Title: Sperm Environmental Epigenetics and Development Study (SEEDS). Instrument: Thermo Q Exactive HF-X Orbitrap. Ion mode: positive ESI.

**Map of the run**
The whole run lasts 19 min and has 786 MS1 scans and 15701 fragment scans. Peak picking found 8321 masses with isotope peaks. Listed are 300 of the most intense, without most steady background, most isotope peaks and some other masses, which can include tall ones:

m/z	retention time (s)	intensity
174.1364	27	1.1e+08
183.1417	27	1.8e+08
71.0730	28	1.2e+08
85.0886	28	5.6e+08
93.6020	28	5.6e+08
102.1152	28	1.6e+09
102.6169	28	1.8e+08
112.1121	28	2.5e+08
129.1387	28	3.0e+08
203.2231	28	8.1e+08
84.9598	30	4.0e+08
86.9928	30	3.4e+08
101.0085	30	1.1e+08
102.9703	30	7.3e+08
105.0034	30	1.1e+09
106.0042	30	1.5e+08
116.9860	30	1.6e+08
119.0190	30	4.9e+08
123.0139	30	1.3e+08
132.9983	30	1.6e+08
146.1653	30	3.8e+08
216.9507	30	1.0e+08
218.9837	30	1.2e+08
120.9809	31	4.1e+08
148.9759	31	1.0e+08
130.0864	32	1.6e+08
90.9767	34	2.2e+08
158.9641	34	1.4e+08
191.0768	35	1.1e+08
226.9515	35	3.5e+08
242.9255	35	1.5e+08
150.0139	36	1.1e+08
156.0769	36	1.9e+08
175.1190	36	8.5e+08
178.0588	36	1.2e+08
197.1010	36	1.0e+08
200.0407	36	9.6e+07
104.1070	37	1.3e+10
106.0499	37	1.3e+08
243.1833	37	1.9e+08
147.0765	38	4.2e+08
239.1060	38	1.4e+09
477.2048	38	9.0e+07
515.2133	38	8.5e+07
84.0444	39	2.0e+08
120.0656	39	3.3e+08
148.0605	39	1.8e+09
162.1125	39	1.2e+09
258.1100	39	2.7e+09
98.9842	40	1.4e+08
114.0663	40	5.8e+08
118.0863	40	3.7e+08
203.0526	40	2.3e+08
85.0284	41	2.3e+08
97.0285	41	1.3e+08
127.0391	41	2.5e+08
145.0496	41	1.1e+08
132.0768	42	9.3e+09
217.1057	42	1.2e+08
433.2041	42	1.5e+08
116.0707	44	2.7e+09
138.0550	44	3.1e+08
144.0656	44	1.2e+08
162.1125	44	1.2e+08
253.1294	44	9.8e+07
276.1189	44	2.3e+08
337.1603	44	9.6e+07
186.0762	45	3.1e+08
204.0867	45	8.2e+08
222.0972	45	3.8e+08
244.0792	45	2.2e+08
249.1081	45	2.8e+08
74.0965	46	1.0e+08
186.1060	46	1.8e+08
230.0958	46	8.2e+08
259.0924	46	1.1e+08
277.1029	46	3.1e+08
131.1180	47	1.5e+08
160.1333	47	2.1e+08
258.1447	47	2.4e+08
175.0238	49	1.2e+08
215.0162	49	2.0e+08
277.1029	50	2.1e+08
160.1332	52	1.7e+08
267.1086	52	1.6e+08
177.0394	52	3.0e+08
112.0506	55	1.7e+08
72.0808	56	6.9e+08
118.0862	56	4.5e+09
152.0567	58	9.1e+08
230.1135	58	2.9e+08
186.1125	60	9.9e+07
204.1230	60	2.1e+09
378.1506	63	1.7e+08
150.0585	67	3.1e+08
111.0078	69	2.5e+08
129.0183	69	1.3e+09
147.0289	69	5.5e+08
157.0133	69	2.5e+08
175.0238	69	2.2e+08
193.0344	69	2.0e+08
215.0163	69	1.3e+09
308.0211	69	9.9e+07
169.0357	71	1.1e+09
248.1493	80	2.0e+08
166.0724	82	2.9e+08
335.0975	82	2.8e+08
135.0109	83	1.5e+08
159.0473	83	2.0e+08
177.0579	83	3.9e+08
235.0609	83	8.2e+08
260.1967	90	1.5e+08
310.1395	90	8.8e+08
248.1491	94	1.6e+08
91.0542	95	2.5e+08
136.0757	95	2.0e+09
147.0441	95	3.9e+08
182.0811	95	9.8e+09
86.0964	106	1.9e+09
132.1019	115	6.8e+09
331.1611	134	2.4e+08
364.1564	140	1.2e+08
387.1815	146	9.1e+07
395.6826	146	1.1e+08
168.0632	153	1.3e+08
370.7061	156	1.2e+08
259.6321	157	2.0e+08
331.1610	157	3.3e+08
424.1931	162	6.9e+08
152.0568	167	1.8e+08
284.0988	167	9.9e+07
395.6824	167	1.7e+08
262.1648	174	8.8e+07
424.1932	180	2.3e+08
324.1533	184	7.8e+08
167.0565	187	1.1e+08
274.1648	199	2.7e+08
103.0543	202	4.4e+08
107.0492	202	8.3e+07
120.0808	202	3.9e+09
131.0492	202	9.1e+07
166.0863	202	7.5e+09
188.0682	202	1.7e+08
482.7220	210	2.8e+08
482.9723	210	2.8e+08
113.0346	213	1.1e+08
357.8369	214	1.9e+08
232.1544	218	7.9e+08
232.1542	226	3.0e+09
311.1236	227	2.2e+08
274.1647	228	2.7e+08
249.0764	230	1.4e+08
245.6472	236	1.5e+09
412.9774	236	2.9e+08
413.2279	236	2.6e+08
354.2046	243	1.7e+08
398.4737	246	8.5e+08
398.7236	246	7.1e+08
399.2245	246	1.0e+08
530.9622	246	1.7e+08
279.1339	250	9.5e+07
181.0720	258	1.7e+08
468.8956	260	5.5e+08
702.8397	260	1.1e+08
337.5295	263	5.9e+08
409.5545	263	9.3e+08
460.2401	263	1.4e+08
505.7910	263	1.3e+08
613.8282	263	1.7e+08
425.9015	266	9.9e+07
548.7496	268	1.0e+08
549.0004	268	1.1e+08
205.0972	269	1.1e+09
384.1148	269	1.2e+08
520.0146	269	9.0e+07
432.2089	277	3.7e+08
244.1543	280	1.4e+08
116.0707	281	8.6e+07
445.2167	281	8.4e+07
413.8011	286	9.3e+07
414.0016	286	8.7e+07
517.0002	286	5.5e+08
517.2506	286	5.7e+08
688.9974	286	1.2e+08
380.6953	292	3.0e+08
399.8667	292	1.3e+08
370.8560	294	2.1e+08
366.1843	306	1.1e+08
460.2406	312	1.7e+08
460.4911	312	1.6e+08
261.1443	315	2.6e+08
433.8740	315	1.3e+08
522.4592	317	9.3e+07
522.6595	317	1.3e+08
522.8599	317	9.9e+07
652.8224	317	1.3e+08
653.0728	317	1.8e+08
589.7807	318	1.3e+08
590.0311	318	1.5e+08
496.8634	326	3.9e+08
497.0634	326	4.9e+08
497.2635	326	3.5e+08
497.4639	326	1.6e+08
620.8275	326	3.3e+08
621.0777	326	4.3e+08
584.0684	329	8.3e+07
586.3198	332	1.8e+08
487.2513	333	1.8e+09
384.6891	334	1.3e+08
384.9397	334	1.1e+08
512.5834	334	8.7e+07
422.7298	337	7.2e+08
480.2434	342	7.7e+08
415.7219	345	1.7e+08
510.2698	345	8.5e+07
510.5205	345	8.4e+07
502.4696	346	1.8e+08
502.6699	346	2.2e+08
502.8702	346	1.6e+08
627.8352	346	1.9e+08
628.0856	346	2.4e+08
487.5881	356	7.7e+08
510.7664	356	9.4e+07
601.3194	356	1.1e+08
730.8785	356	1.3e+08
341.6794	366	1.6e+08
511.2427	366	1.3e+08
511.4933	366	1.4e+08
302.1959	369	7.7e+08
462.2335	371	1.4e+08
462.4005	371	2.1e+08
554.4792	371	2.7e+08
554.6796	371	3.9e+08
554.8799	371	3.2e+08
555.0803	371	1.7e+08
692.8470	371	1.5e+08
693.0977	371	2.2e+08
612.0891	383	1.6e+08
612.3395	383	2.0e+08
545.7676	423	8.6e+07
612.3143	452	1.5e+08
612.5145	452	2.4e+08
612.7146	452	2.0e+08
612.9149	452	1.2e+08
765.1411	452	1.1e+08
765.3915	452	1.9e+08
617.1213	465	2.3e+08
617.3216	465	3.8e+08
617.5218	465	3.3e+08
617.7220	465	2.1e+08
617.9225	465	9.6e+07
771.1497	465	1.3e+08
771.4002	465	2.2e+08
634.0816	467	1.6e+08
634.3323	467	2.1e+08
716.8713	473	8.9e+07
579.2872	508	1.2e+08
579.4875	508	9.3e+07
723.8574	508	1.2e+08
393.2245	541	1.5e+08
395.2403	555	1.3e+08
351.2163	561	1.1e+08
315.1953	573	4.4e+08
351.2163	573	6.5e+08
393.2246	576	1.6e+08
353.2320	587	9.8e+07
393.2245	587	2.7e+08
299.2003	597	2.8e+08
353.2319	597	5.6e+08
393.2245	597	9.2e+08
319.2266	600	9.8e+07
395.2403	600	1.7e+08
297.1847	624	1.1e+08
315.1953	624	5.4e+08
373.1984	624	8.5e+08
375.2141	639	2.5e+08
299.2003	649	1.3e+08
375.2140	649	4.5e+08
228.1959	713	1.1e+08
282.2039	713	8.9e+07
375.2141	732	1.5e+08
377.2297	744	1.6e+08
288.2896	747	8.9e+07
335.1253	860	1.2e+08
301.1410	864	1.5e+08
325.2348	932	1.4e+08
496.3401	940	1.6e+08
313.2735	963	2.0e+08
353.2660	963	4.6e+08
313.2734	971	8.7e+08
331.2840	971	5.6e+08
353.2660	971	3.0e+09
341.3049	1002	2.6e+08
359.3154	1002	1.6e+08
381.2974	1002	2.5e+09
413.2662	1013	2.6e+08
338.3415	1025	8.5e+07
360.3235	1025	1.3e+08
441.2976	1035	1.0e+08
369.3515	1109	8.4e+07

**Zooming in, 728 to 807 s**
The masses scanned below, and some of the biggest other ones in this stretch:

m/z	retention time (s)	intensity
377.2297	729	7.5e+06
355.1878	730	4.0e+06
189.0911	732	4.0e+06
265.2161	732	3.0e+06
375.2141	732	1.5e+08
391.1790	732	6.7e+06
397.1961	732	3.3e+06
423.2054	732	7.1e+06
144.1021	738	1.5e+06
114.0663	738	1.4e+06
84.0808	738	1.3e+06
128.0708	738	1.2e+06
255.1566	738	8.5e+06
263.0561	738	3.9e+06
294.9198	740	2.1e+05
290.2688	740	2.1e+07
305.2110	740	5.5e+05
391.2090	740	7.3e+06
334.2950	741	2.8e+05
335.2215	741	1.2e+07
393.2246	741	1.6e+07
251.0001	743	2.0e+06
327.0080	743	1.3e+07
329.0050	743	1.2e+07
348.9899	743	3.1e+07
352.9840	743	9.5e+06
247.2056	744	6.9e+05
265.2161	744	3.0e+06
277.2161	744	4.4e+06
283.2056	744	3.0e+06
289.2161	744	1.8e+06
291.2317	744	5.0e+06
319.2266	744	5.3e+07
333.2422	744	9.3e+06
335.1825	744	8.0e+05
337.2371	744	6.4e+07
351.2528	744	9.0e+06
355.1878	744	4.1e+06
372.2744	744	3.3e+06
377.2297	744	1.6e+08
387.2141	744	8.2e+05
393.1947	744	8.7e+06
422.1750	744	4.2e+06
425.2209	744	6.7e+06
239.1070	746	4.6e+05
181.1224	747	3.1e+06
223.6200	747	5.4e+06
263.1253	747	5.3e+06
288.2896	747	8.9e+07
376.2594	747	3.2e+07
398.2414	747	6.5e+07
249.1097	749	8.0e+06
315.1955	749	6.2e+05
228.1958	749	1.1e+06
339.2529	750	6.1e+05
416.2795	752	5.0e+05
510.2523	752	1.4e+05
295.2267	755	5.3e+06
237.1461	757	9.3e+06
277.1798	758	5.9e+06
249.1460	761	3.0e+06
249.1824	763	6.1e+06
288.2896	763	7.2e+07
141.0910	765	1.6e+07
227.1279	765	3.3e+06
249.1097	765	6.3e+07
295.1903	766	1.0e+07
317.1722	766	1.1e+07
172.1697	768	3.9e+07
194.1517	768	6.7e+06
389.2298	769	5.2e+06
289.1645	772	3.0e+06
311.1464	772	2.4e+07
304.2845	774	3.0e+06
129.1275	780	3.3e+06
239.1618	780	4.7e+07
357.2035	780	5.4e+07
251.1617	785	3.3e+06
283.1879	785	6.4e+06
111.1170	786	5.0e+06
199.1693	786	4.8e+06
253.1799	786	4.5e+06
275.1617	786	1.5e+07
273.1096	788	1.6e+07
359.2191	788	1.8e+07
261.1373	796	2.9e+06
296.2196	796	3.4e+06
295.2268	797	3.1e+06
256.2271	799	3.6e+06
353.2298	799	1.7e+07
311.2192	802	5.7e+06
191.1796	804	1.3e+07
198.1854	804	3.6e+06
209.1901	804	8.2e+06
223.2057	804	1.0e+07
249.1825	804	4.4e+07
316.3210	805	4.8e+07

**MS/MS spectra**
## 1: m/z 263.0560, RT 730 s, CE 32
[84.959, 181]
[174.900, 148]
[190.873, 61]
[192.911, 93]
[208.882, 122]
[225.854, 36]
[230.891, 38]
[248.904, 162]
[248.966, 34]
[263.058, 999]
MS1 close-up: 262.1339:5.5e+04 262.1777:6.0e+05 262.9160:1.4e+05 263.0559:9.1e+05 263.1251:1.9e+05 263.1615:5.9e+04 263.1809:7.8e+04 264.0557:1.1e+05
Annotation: Likely inorganic or metal-containing ion. (p = 0.80)

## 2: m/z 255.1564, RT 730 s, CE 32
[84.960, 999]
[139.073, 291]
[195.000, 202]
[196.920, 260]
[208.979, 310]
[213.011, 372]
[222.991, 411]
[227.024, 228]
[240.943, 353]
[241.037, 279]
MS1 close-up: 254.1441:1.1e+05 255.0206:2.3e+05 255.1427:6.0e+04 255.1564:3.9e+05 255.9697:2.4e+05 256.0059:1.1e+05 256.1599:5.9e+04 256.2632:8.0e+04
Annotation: No confident match or formula. The spectrum may be mixed.

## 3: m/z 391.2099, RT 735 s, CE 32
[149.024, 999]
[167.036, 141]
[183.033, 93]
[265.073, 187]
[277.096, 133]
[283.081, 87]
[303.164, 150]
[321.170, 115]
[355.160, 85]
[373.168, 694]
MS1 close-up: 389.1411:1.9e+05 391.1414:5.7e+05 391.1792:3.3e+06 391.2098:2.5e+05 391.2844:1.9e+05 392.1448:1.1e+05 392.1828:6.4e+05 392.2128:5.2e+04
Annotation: [M+Na]+ of C20H32O6; best candidate, uncertain: Rhomotoxin, CC1(O)CC23CC(O)C4(O)C(C5OC5C4(C)C)C(C)(O)C2CCC1C3O. The spectrum may be mixed.

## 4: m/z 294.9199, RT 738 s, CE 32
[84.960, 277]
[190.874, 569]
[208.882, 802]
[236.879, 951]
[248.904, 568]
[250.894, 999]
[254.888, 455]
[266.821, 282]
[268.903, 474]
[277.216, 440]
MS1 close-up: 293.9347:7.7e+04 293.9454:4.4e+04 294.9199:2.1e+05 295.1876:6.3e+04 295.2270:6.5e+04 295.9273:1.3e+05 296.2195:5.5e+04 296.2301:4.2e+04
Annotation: Likely inorganic or metal-containing ion. (p = 0.80)

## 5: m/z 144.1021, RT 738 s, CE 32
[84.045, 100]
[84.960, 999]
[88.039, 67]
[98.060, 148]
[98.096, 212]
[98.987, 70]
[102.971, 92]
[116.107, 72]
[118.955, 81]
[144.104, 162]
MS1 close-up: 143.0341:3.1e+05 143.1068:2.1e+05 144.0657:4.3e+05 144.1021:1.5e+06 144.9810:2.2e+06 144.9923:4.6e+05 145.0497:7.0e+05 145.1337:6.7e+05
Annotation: The ion is C7H14NO2+. Much of the strong signal is not assigned to this ion.

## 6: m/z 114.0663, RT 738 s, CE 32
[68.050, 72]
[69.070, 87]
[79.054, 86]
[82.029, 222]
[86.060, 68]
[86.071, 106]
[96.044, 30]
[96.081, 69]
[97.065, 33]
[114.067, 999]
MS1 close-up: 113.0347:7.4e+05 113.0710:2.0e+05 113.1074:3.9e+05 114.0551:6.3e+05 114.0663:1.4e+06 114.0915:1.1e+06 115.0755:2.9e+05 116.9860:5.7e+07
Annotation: The ion is C4H8N3O+. The spectrum may be mixed.

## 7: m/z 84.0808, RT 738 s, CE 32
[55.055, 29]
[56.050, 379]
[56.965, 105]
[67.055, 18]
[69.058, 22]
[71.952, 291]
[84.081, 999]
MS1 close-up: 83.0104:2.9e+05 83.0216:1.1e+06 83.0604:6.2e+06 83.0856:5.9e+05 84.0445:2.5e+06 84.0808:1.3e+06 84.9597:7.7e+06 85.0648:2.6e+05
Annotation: The ion is C5H10N+. The spectrum may be mixed.

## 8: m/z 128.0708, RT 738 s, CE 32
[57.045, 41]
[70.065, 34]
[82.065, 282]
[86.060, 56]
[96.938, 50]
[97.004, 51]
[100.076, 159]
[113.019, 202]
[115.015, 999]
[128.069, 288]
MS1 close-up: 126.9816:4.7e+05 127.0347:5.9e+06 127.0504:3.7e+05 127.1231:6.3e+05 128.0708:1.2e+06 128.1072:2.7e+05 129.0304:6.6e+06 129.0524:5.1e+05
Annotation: The ion is C6H10NO2+. Much of the strong signal is not assigned to this ion.

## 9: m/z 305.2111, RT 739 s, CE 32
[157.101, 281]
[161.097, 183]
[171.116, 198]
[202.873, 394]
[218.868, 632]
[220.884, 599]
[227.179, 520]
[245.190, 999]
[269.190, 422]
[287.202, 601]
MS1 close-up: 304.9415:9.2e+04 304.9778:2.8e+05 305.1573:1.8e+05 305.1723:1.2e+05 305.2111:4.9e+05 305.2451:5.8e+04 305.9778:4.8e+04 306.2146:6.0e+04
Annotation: The ion is C19H29O3+. This ion alone may not settle the call. (p = 0.98).
Annotated peaks: m/z 287.202 C19H27O2+ (H2O lost) | m/z 269.190 C19H25O+ (2 H2O lost) | m/z 245.190 C17H25O+ (C2H4O2 lost) | m/z 227.179 C17H23+ (C2H6O3 lost) | m/z 171.116 C13H15+ (C6H14O3 lost) | m/z 157.101 C12H13+ (C7H16O3 lost)

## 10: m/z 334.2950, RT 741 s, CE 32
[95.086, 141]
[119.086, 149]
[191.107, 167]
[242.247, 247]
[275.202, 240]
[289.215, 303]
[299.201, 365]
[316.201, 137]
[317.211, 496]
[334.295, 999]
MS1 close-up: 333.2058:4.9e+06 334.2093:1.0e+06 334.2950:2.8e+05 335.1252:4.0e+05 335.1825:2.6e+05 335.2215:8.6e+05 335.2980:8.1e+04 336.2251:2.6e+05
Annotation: Tentative composition C18H40NO4+. The call may need more than this one scan. The spectrum may be mixed.

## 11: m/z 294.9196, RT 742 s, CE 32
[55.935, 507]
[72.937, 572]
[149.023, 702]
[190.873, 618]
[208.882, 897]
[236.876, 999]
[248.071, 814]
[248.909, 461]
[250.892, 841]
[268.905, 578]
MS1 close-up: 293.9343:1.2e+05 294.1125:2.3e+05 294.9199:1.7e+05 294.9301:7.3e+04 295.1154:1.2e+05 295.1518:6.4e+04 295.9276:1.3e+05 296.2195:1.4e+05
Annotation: Likely inorganic or metal-containing ion. (p = 0.80) The spectrum may be mixed.

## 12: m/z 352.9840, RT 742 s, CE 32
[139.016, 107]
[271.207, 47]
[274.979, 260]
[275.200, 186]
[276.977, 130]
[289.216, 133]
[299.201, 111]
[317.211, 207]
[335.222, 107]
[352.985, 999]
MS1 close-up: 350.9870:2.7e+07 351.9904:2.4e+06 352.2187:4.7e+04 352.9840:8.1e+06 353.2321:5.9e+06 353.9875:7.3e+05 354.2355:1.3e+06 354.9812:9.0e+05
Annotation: Likely inorganic or metal-containing ion. A better scan would help confirm this. (p = 0.78)

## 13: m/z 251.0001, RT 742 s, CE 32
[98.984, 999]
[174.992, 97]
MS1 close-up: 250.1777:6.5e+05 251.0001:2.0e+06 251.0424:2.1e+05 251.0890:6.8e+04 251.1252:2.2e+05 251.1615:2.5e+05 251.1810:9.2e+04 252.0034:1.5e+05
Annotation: C6H14Cl2O4P+; most likely C6H13Cl2O4P as [M+H]+. No structure assigned. (p = 0.95). Likely class: Organic phosphoric acids and derivatives.
Structure candidates for C6H13Cl2O4P [M+H]+, most likely first: Bis-(1-chloro-2-propyl) phosphate, CC(CCl)OP(=O)(O)OC(C)CCl (0.48) | something else (0.52)

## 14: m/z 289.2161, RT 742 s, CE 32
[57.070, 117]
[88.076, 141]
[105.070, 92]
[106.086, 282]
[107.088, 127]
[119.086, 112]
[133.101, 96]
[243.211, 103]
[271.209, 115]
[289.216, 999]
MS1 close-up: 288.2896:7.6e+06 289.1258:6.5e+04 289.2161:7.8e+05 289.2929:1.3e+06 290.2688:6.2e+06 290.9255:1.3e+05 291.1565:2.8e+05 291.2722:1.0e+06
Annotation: Tentative composition C19H29O2+. (p = 0.81) The spectrum may be mixed.
Annotated peaks: m/z 289.216 precursor | m/z 243.211 C18H27+ (CH2O2 lost) | m/z 133.101 C10H13+ (C9H16O2 lost) | m/z 119.086 C9H11+ (C10H18O2 lost) | m/z 105.070 C8H9+ (C11H20O2 lost) | m/z 57.070 C4H9+

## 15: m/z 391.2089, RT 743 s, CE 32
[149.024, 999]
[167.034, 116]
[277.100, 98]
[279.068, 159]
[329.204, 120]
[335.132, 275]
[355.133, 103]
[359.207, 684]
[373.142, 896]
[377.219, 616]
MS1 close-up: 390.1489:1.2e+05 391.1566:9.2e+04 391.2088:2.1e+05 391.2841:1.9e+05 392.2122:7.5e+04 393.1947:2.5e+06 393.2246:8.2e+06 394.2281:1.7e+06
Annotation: Tentative composition C20H32NaO6+. A better scan would help confirm this. The spectrum may be mixed.

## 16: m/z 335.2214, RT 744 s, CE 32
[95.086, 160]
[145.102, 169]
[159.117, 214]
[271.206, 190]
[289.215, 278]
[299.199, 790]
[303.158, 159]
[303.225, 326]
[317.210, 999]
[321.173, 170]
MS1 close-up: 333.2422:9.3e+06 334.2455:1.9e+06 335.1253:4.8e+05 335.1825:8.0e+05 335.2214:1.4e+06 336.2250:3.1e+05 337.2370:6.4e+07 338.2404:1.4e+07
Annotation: The ion is C20H31O4+. The spectrum may be mixed.

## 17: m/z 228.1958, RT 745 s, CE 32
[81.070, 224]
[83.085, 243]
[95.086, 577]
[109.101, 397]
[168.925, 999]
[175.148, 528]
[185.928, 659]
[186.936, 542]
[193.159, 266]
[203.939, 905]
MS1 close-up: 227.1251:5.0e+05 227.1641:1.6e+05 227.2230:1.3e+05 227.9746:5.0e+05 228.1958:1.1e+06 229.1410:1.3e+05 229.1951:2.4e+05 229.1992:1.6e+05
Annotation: The ion is C13H26NO2+. Much of the strong signal is not assigned to this ion.

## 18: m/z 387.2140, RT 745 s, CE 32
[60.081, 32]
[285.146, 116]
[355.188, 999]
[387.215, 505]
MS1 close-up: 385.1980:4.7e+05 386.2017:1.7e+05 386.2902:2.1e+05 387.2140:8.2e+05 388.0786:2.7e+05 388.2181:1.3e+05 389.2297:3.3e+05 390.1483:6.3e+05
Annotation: C21H32NaO5+; most likely C21H32O5 as [M+Na]+. No structure assigned. (p = 0.87).
Annotated peaks: m/z 387.215 precursor | m/z 355.188 C20H28NaO4+ (CH4O lost) | m/z 285.146 C16H22NaO3+ (C5H10O2 lost)

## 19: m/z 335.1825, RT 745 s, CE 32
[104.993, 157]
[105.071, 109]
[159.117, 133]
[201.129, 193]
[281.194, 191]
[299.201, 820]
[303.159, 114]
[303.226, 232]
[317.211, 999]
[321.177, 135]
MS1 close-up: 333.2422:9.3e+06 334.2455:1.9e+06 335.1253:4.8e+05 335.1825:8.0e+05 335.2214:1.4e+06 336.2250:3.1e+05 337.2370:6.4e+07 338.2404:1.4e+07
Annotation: Low-mass fragments fit 159.117 C12H15+. The spectrum may be mixed.

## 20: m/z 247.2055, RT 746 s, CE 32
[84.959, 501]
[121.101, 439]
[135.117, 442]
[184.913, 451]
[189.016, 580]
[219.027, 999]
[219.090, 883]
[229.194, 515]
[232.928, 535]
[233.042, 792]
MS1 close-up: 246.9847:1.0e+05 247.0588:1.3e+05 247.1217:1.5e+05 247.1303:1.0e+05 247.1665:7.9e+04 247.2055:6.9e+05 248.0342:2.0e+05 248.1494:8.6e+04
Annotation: Neutral losses: H2O to 229.194. Low-mass fragments fit 135.117 C10H15+, 121.101 C9H13+. The spectrum may be mixed.

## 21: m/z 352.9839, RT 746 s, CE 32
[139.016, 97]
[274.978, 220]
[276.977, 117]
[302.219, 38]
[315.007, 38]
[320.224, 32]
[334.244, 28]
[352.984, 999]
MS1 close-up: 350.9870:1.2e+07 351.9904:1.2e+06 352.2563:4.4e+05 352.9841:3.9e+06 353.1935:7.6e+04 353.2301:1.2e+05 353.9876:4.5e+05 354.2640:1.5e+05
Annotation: Likely inorganic or metal-containing ion. (p = 0.80)

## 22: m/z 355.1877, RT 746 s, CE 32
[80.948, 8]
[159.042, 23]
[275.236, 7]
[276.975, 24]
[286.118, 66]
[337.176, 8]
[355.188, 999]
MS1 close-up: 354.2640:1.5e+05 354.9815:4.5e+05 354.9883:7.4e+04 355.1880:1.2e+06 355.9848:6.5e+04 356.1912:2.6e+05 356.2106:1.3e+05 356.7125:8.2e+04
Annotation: C20H28NaO4+; most likely C20H28O4 as [M+Na]+. No structure assigned. (p = 0.82).
Structure candidates for C20H28O4 [M+Na]+, most likely first: PGB3 (LMFA03010141), CCC=CCC(O)C=CC1=C(CC=CCCCC(=O)O)C(=O)CC1 (0.21) | CCC=CCC(O)C=CC1=C(C=CCCCCC(=O)O)CCC1=O (in silico) (0.03) | something else (0.76)
Annotated peaks: m/z 355.188 precursor | m/z 286.118 C15H19NaO4+• | m/z 159.042 C8H8NaO2+ (C12H20O2 lost)

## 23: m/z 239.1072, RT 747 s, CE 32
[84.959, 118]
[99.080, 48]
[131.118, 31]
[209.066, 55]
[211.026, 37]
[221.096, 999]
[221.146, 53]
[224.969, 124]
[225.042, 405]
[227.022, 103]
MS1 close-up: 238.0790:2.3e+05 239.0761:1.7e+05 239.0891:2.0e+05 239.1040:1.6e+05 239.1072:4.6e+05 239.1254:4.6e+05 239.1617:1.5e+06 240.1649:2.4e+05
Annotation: C16H15O2+; most likely C16H14O2 as [M+H]+. No structure assigned. (p = 0.71) The spectrum may be mixed.
Annotated peaks: m/z 221.096 C16H13O+ (H2O lost)

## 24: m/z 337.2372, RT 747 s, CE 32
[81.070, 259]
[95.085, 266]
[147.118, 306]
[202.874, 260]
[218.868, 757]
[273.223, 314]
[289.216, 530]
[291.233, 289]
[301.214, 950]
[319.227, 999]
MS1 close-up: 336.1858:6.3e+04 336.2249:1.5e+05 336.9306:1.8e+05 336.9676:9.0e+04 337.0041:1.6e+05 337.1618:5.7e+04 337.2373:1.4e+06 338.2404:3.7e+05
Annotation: Tentative composition C20H33O4+. A better scan would help confirm this.

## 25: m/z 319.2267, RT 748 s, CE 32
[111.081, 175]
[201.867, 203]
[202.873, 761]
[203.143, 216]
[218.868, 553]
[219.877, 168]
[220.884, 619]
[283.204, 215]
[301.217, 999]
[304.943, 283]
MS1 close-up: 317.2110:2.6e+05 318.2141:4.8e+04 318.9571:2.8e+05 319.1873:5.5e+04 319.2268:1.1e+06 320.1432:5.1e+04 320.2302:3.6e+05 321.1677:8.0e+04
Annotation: Appears at about the same time as scan 24, whose fragments include this mass, so it may be a piece formed before the scan. From this scan alone: Neutral losses: H2O to 301.217. Low-mass fragments fit 111.081 C7H11O+.

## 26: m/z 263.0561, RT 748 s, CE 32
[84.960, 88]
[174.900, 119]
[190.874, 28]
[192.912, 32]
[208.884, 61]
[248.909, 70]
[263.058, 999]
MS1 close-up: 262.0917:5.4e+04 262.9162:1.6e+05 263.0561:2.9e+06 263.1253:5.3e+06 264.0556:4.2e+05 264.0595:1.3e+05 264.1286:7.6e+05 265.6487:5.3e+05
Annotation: Likely inorganic or metal-containing ion. (p = 0.80) The spectrum may be mixed.

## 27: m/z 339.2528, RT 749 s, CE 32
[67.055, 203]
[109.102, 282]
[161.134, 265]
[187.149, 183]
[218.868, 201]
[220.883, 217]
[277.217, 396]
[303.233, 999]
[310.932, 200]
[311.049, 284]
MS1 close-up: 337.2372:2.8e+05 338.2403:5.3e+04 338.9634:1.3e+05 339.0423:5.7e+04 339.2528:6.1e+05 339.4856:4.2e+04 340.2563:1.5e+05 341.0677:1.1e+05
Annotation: Tentative composition C20H35O4+. This ion alone may not settle the call. (p = 0.83).
Annotated peaks: m/z 303.233 C20H31O2+ (2 H2O lost) | m/z 277.217 C18H29O2+ (C2H6O2 lost) | m/z 109.102 C8H13+ | m/z 67.055 C5H7+

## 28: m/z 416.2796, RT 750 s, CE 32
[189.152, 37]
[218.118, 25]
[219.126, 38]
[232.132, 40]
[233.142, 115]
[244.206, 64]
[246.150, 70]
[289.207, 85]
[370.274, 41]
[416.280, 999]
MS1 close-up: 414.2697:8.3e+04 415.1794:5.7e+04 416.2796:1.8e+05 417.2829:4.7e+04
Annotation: The ion is C25H38NO4+. (p = 0.98).
Annotated peaks: m/z 416.280 precursor | m/z 370.274 C24H36NO2+ (CH2O2 lost) | m/z 246.150 C15H20NO2+ (C10H18O2 lost) | m/z 244.206 C17H26N+ (C8H12O4 lost) | m/z 233.142 C14H19NO2+• | m/z 219.126 C13H17NO2+• | m/z 218.118 C13H16NO2+ (C12H22O2 lost) | m/z 189.152 C13H19N+•

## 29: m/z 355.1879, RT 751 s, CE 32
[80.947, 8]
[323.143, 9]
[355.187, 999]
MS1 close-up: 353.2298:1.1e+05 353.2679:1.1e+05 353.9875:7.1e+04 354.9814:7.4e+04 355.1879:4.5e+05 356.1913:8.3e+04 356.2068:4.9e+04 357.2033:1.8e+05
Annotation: The ion is C20H28NaO4+. A better scan would help confirm this.

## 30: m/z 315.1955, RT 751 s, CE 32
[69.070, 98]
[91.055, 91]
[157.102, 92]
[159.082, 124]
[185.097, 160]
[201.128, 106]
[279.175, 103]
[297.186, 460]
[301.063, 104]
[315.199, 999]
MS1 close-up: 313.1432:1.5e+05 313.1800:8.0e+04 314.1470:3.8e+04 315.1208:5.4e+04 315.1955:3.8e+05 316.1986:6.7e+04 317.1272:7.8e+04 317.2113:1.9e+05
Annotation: Neutral losses: H2O to 297.186, 2 H2O to 279.175. Low-mass fragments fit 69.070 C5H9+.

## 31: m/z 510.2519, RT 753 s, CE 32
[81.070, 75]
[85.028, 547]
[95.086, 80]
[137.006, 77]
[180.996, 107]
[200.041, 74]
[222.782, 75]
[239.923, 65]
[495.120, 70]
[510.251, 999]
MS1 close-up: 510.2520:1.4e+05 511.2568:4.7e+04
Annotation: Low-mass fragments fit 95.086 C7H11+, 85.028 C4H5O2+, 81.070 C6H9+.

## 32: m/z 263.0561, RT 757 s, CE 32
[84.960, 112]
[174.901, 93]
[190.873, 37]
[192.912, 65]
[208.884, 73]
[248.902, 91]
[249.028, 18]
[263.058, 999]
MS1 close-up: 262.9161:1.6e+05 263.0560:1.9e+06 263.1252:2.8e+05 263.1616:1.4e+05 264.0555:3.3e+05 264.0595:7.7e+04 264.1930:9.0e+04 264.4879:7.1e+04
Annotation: Likely inorganic or metal-containing ion. (p = 0.80)

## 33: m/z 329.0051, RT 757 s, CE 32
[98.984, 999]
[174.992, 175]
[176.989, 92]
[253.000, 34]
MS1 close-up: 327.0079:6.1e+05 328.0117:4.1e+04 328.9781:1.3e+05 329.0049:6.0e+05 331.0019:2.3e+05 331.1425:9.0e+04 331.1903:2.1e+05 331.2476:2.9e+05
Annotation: Tentative composition C9H19Cl3O4P+. What was isolated is the M+2 isotope of that ion. (p = 0.78)

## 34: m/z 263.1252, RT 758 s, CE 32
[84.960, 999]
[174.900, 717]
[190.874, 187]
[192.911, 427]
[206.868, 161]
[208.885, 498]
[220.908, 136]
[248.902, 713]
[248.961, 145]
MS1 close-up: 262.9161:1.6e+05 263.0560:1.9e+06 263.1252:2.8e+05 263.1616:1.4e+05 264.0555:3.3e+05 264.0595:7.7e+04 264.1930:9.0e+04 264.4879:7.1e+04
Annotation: Likely inorganic or metal-containing ion. (p = 0.80) The spectrum may be mixed.

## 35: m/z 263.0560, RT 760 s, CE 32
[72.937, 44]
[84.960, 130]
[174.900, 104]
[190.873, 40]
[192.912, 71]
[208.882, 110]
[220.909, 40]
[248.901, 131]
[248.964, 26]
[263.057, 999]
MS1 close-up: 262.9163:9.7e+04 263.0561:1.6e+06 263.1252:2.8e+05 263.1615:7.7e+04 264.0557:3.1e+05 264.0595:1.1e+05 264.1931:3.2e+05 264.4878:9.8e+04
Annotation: Likely inorganic or metal-containing ion. (p = 0.80)

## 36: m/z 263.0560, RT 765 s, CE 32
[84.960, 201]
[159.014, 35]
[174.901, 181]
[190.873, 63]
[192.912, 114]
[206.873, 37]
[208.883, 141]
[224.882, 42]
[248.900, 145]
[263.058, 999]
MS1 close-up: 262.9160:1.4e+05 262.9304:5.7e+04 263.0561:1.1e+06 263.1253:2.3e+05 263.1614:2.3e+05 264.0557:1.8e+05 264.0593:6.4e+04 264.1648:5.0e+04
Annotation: Likely inorganic or metal-containing ion. (p = 0.80)

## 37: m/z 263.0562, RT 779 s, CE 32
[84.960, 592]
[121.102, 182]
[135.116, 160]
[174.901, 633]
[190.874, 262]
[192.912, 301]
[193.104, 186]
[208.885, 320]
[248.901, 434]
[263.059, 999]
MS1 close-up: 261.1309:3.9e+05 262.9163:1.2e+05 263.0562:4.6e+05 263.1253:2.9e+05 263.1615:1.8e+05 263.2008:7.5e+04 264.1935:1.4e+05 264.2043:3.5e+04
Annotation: Likely inorganic or metal-containing ion. (p = 0.80) The spectrum may be mixed.

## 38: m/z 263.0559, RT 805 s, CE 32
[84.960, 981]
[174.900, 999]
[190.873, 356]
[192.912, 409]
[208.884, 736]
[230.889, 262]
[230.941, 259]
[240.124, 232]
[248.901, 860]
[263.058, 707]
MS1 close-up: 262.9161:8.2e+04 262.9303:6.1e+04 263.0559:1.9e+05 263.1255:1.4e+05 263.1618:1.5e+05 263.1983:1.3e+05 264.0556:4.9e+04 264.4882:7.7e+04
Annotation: Likely inorganic or metal-containing ion. (p = 0.80) The spectrum may be mixed.

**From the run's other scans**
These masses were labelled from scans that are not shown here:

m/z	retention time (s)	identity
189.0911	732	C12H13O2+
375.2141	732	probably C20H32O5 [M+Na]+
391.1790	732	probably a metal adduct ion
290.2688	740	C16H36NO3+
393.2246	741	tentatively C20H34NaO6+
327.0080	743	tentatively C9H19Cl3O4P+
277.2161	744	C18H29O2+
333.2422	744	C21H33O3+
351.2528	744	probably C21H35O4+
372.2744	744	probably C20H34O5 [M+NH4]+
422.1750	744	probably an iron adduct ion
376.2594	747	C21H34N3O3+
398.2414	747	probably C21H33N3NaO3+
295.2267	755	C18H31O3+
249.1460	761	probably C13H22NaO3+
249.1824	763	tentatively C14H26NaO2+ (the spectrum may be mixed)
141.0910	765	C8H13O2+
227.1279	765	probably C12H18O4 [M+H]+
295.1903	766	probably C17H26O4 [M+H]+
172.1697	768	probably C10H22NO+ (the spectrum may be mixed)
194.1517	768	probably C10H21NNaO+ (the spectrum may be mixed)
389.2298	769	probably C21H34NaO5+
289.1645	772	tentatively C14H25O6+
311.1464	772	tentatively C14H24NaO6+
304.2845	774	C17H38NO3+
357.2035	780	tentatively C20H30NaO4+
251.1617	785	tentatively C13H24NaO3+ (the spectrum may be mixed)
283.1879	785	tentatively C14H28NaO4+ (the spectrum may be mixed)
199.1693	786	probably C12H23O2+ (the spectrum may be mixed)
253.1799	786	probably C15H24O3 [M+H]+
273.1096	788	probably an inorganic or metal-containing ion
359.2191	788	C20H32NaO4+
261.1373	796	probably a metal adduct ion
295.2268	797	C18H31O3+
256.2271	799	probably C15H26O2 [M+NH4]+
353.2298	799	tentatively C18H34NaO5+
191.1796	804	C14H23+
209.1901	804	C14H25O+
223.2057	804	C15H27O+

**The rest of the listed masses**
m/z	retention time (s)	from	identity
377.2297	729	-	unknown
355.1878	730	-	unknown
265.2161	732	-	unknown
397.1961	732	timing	probably [M+2Na-H]+ of the molecule that gives 375.2141 (C20H32O5)
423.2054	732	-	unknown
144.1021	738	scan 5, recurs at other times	probably C7H14NO2+ (the spectrum may be mixed) (perhaps background, or a peak's tail)
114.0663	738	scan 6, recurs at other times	probably C4H8N3O+ (the spectrum may be mixed) (perhaps background, or a peak's tail)
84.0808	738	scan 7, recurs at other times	probably C5H10N+ (the spectrum may be mixed) (perhaps background, or a peak's tail)
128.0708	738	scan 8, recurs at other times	probably C6H10NO2+ (the spectrum may be mixed) (perhaps background, or a peak's tail)
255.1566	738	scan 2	unknown
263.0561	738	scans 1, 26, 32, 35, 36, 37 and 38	probably an inorganic or metal-containing ion
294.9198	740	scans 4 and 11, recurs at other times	probably an inorganic or metal-containing ion (perhaps background, or a peak's tail)
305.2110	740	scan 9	probably C19H29O3+
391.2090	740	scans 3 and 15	tentatively Rhomotoxin, C20H32O6 [M+Na]+ (the spectrum may be mixed)
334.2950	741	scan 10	tentatively C18H40NO4+ (the spectrum may be mixed)
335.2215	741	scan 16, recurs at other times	probably C20H31O4+ (the spectrum may be mixed) (perhaps background, or a peak's tail)
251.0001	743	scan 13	probably C6H13Cl2O4P [M+H]+
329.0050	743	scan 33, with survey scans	probably an isotope peak of 327.0080
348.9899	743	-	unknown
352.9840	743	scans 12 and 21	probably an inorganic or metal-containing ion
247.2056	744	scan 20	unknown
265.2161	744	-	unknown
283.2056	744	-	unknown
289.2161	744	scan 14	tentatively C19H29O2+ (the spectrum may be mixed)
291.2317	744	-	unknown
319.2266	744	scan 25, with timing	probably [M+H-2H2O]+ of the molecule that gives 372.2744 (C20H34O5)
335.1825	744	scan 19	unknown
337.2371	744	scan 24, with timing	probably [M+H-H2O]+ of the molecule that gives 372.2744 (C20H34O5)
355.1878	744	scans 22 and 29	probably C20H28O4 [M+Na]+
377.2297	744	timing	probably [M+Na]+ of the molecule that gives 372.2744 (C20H34O5)
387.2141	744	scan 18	probably C21H32O5 [M+Na]+
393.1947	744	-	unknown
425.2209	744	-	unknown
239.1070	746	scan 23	probably C16H14O2 [M+H]+ (the spectrum may be mixed)
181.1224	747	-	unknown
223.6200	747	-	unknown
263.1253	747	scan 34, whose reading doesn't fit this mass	unknown
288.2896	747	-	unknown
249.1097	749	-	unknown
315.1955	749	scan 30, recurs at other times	unknown (perhaps background, or a peak's tail)
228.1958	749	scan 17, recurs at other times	probably C13H26NO2+ (the spectrum may be mixed) (perhaps background, or a peak's tail)
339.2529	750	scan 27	tentatively C20H35O4+
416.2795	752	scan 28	C25H38NO4+
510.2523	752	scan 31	unknown
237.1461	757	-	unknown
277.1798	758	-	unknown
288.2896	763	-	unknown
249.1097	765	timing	probably [M+Na]+ of the molecule that gives 227.1279 (C12H18O4)
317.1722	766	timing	probably [M+Na]+ of the molecule that gives 295.1903 (C17H26O4)
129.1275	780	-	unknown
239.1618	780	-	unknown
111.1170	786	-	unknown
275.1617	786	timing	probably [M+Na]+ of the molecule that gives 253.1799 (C15H24O3)
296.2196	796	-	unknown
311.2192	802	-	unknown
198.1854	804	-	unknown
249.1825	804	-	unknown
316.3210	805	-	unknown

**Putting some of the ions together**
- At 732 s, 2 masses probably come from one molecule, C20H32O5: 375.2141 [M+Na]+ and 397.1961 [M+2Na-H]+.
- At 744 s, 4 masses probably come from one molecule, C20H34O5: 372.2744 [M+NH4]+, 377.2297 [M+Na]+, 337.2371 [M+H-H2O]+ and 319.2266 [M+H-2H2O]+.
- At 765 s, 2 masses probably come from one molecule, C12H18O4: 227.1279 [M+H]+ and 249.1097 [M+Na]+.
- At 766 s, 2 masses probably come from one molecule, C17H26O4: 295.1903 [M+H]+ and 317.1722 [M+Na]+.
- At 786 s, 2 masses probably come from one molecule, C15H24O3: 253.1799 [M+H]+ and 275.1617 [M+Na]+.